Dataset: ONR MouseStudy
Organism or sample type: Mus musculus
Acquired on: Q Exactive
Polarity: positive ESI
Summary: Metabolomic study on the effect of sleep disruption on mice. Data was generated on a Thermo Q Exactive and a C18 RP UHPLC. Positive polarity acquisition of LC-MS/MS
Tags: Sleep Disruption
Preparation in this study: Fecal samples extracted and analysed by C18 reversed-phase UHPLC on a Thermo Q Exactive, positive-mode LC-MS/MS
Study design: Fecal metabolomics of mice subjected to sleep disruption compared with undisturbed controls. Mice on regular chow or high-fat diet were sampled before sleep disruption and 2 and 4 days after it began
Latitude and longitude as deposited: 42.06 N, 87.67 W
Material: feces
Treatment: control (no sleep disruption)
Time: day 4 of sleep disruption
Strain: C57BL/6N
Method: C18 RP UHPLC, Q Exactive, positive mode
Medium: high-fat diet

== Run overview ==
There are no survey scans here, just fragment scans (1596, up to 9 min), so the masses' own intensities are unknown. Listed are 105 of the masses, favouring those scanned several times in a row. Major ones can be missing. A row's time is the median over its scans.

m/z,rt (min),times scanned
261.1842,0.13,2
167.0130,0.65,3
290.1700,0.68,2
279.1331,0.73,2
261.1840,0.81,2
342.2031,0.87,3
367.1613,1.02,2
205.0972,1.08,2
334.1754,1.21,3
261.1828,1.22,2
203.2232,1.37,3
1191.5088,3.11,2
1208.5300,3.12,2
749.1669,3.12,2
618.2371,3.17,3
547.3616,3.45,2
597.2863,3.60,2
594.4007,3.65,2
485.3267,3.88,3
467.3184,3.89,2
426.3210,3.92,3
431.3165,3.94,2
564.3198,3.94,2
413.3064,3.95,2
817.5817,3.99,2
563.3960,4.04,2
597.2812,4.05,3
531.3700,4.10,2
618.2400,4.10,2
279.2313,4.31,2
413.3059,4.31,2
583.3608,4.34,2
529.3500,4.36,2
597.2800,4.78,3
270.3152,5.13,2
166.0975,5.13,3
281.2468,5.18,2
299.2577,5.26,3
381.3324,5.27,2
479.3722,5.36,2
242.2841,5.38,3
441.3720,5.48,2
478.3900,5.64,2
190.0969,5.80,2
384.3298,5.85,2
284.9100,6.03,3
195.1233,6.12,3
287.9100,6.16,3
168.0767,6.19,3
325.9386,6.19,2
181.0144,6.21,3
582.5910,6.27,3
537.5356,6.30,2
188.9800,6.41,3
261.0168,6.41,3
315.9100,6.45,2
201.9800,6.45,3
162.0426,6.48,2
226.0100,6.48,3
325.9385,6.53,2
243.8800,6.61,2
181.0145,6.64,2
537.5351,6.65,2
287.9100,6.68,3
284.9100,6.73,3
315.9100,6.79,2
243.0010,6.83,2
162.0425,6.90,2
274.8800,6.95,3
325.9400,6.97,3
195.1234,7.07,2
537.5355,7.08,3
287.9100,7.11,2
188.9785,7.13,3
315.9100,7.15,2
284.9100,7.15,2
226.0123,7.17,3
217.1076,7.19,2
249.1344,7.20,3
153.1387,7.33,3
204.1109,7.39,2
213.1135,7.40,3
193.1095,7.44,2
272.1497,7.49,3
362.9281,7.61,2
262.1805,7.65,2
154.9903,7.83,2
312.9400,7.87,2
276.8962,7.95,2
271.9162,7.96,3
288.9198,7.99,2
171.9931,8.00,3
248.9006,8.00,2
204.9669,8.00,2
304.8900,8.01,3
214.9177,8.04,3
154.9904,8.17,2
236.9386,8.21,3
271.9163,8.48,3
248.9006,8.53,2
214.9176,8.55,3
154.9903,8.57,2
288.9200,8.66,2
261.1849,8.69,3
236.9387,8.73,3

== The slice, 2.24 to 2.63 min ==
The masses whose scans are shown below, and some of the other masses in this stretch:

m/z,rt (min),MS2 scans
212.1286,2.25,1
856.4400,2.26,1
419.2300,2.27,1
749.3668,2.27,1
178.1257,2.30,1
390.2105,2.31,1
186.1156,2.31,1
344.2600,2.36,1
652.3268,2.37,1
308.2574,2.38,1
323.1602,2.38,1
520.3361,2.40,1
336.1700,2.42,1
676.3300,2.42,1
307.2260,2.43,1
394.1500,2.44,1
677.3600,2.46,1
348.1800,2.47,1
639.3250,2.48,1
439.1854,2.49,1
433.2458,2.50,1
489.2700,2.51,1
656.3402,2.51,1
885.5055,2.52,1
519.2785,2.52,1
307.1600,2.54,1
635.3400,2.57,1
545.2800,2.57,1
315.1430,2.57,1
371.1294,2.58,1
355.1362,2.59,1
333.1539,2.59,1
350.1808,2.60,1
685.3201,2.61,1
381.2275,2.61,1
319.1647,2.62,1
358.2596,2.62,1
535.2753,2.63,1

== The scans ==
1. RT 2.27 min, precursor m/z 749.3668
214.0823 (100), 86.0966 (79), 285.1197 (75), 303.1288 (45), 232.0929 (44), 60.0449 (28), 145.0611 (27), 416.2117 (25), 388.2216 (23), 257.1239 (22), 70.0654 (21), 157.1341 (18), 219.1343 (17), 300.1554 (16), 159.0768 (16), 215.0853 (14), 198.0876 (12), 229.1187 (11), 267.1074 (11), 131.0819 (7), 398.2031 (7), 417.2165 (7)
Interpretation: Best ion formula, uncertain: C30H53N8O14+.

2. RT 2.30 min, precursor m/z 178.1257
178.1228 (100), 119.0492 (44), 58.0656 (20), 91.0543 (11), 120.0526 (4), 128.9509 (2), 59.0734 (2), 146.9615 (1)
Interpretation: Small ions: 58.0656 C3H8N+.

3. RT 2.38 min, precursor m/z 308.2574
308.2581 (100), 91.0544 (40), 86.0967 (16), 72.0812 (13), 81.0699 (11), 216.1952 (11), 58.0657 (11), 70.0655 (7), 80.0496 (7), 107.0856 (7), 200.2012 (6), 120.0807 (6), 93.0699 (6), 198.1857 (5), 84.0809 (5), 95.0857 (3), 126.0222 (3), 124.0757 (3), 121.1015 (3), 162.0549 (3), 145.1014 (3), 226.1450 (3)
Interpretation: Best ion formula, uncertain: C19H34NO2+.
Candidates for C19H30O2 [M+NH4]+, with the chance of each:
- androst-5-en-3beta,17beta-diol, CC12CCC(O)CC1=CCC1C2CCC2(C)C(O)CCC12: 0.07
- Dihydrotestosterone, CC12CCC3C(CCC4CC(=O)CCC43C)C1CCC2O: 0.05
- Androsterone, CC12CCC3C(CCC4CC(O)CCC43C)C1CCC2=O: 0.03
- other: 0.85

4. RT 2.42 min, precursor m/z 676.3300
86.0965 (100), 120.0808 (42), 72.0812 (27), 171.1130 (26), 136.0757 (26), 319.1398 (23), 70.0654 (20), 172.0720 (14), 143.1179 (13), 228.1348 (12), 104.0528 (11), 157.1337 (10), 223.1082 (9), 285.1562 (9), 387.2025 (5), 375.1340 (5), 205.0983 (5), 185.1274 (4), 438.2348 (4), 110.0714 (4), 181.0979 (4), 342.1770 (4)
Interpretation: Likely formula C28H49N7O10S ([M+H]+, ion C28H50N7O10S+). Likely class: Carboxylic acids and derivatives. This scan alone may not settle the call.

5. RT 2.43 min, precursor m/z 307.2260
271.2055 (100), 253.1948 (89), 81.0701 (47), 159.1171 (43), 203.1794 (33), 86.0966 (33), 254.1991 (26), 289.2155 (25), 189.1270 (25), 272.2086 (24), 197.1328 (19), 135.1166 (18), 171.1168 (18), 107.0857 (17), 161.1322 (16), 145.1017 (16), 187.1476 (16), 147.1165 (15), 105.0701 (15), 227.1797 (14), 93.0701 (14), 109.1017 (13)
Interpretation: Precursor loses H2O to 289.2155, 2 H2O to 271.2055, 3 H2O to 253.1948. Small ions: 159.1171 C12H15+, 135.1166 C10H15+, 107.0857 C8H11+, 86.0966 C5H12N+, 81.0701 C6H9+.

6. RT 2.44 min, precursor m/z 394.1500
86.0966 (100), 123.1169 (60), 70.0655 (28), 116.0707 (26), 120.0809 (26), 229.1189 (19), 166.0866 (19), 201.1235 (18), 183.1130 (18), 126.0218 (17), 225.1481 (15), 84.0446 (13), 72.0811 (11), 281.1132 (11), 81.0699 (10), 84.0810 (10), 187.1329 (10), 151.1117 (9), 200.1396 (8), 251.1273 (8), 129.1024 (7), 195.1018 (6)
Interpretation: Small ions: 123.1169 C9H15+, 120.0809 C8H10N+, 116.0707 C5H10NO2+, 86.0966 C5H12N+, 70.0655 C4H8N+.

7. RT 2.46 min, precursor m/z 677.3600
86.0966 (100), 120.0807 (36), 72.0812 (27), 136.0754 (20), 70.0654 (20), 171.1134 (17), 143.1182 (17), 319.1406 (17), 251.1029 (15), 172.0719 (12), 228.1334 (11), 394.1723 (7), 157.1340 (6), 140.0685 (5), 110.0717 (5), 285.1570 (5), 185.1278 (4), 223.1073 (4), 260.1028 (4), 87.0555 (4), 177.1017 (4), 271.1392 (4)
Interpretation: Small ions: 120.0807 C8H10N+, 86.0966 C5H12N+, 72.0812 C4H10N+, 70.0654 C4H8N+.

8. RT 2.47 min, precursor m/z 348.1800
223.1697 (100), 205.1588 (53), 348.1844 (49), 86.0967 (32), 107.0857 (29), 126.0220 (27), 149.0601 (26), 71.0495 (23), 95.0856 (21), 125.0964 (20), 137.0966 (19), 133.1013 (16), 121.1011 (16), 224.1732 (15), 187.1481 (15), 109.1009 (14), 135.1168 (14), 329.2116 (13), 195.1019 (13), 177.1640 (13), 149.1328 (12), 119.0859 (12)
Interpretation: Best ion formula, uncertain: C19H26NO5+. This spectrum alone may not be enough to confirm it.

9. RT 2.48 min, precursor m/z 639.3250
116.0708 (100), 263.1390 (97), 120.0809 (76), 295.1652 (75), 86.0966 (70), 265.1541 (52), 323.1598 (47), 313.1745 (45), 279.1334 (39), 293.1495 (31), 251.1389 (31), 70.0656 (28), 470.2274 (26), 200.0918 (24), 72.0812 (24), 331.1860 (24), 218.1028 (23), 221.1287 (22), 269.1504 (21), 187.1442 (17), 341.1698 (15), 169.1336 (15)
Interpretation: Fragment formulas: 263.1390 C14H19N2O3+, 116.0708 C5H10NO2+. Likely formula C30H46N4O11 ([M+H]+, ion C30H47N4O11+). Likely class: Carboxylic acids and derivatives.
Candidates for C30H46N4O11 [M+H]+, with the chance of each:
- CC(C)CC(NC(=O)C(NCC(=O)C(O)C(O)C(O)CO)C(C)O)C(=O)NC(Cc1ccccc1)C(=O)N1CCCC1C(=O)O (in silico): 0.18
- other: 0.82

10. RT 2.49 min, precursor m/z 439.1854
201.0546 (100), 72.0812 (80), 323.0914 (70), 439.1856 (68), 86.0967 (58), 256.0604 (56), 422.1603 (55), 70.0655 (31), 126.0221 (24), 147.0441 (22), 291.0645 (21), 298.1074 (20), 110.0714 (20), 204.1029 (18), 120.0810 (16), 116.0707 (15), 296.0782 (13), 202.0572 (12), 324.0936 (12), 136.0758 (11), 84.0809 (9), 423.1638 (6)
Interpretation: Peaks explained: 201.0546 C12H9O3+, 72.0812 C4H10N+. Likely formula C24H26N2O6 ([M+H]+, ion C24H27N2O6+).

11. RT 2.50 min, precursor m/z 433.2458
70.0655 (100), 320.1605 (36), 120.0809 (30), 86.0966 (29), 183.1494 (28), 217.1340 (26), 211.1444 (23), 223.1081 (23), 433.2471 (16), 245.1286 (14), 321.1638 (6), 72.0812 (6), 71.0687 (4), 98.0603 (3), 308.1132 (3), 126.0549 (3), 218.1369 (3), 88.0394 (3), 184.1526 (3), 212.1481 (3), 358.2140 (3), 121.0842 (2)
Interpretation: Likely formula C22H32N4O5 ([M+H]+, ion C22H33N4O5+). Likely class: Polypeptides.
Candidates for C22H32N4O5 [M+H]+, with the chance of each:
- CCC(C)C(N)C(=O)N1CCCC1C(=O)NC(Cc1ccccc1)C(=O)NCC(=O)O (in silico): 0.13
- CC(C)CC(N)C(=O)N1CCCC1C(=O)NC(Cc1ccccc1)C(=O)NCC(=O)O (in silico): 0.07
- other: 0.80

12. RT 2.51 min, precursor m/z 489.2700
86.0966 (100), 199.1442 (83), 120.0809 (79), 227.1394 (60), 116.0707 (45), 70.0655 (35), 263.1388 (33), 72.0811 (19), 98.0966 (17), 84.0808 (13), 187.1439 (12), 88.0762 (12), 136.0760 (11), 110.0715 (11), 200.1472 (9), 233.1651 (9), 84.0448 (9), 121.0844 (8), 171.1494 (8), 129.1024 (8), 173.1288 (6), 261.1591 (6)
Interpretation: Small ions: 120.0809 C8H10N+, 116.0707 C5H10NO2+, 86.0966 C5H12N+, 72.0811 C4H10N+, 70.0655 C4H8N+.

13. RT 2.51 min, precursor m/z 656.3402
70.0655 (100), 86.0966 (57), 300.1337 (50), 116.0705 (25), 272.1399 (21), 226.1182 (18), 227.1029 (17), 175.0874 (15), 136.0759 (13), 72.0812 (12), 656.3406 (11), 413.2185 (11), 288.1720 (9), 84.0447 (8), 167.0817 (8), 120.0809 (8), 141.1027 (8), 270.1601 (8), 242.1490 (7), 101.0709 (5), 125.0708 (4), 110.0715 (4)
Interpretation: Fragment formulas: 86.0966 C5H12N+, 70.0655 C4H8N+. Likely formula C32H45N7O8 ([M+H]+, ion C32H46N7O8+). Likely class: Polypeptides.
Candidates for C32H45N7O8 [M+H]+, with the chance of each:
- CC(C)CC(NC(=O)C(Cc1c[nH]c2ccc(O)cc12)NC(=O)C1CCCN1)C(=O)NC(CCC(N)=O)C(=O)N1CCCC1C(=O)O (in silico): 0.11
- CCC(C)C(NC(=O)C(Cc1c[nH]c2ccc(O)cc12)NC(=O)C1CCCN1)C(=O)NC(CCC(N)=O)C(=O)N1CCCC1C(=O)O (in silico): 0.03
- other: 0.86

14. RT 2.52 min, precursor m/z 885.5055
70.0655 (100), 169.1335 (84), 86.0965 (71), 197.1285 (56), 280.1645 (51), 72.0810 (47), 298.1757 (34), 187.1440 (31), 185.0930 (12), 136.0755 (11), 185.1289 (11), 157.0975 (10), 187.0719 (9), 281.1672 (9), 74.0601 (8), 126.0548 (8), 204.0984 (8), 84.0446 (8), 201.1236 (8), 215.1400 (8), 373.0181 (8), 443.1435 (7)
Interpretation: Small ions: 86.0965 C5H12N+, 84.0446 C4H6NO+, 74.0601 C3H8NO+, 72.0810 C4H10N+, 70.0655 C4H8N+.

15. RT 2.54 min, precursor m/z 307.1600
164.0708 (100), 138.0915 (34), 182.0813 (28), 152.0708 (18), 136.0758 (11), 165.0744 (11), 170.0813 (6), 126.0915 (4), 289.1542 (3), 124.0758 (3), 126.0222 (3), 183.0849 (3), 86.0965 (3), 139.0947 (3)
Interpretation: Formula candidates: C11H23N4O6+ 0.21.

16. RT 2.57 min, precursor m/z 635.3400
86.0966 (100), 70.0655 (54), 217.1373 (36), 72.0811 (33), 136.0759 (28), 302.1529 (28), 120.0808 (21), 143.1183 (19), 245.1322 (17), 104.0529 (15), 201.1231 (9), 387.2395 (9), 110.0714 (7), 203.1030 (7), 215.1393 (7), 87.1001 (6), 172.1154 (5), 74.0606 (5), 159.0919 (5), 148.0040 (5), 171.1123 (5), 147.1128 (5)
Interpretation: Small ions: 120.0808 C8H10N+, 86.0966 C5H12N+, 74.0606 C3H8NO+, 72.0811 C4H10N+, 70.0655 C4H8N+.

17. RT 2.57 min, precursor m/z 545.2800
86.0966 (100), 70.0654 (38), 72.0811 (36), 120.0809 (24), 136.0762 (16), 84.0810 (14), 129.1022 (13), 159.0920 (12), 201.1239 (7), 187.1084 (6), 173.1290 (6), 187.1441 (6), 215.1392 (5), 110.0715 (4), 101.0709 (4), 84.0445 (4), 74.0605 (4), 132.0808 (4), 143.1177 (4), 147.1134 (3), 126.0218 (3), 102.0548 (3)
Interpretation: Small ions: 120.0809 C8H10N+, 86.0966 C5H12N+, 84.0810 C5H10N+, 72.0811 C4H10N+, 70.0654 C4H8N+.

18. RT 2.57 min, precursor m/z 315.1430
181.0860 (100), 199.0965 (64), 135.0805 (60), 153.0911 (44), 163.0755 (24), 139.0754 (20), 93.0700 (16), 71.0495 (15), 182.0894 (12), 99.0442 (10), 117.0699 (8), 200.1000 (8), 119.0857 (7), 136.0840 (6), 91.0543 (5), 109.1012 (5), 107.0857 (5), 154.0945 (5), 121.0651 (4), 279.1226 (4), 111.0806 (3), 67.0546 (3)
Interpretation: The ion is C15H23O7+. Another ion of the same compound would help confirm this.

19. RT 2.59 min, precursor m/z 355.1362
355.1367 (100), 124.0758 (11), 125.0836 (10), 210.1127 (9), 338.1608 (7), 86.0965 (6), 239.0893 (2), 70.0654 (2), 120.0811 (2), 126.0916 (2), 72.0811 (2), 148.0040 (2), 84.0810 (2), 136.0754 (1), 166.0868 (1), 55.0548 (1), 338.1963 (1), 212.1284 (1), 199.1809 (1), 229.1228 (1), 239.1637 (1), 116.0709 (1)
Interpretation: Small ions: 120.0811 C8H10N+, 86.0965 C5H12N+, 84.0810 C5H10N+, 72.0811 C4H10N+, 70.0654 C4H8N+.

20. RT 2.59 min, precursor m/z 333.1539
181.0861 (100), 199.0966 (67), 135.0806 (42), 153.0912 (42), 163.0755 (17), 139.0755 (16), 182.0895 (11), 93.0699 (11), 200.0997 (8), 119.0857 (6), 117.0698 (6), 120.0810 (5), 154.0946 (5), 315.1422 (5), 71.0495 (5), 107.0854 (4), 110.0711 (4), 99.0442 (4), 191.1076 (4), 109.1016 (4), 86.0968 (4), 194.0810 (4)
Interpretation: Likely formula C15H24O8 ([M+H]+, ion C15H25O8+).

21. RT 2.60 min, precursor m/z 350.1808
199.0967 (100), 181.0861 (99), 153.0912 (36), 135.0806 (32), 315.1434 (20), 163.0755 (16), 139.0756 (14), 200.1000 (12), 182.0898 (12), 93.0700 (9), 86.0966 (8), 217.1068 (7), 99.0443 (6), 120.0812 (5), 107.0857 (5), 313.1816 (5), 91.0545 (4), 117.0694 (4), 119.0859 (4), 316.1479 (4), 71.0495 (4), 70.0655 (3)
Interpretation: Appears at about the same time as scan 20, and the two masses fit one molecule, C15H24O8, as [M+H]+ there and [M+NH4]+ here. That would make the ion C15H28NO8+.

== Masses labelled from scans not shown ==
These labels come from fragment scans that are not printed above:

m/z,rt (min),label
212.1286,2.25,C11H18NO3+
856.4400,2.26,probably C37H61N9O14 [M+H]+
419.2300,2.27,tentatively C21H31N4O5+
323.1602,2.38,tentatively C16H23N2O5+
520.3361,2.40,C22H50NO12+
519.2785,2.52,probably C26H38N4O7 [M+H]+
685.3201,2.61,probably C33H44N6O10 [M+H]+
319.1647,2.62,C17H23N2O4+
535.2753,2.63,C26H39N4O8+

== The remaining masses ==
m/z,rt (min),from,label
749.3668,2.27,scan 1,tentatively C30H53N8O14+
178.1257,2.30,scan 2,unlabelled
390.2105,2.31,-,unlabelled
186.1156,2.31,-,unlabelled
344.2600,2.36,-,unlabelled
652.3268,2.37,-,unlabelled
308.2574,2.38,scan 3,tentatively C19H34NO2+
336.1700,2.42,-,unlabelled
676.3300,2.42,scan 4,probably C28H49N7O10S [M+H]+
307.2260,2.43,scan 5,unlabelled
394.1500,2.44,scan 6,unlabelled
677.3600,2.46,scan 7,unlabelled
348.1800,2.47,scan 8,tentatively C19H26NO5+
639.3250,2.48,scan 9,probably C30H46N4O11 [M+H]+
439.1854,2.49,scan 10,probably C24H26N2O6 [M+H]+
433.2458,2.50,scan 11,probably C22H32N4O5 [M+H]+
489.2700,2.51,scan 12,unlabelled
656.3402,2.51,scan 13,probably C32H45N7O8 [M+H]+
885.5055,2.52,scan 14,unlabelled
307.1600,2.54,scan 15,unlabelled
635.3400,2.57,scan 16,unlabelled
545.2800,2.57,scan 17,unlabelled
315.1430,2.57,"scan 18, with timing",probably [M+H-H2O]+ of the molecule that gives 333.1539 (C15H24O8)
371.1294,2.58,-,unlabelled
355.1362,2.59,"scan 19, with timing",probably [M+Na]+ of the molecule that gives 333.1539 (C15H24O8)
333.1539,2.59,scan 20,probably C15H24O8 [M+H]+
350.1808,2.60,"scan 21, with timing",probably [M+NH4]+ of the molecule that gives 333.1539 (C15H24O8)
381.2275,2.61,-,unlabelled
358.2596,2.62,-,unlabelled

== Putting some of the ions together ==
- At 2.59 min, 4 masses probably come from one molecule, C15H24O8: 333.1539 [M+H]+, 355.1362 [M+Na]+, 350.1808 [M+NH4]+ and 315.1430 [M+H-H2O]+.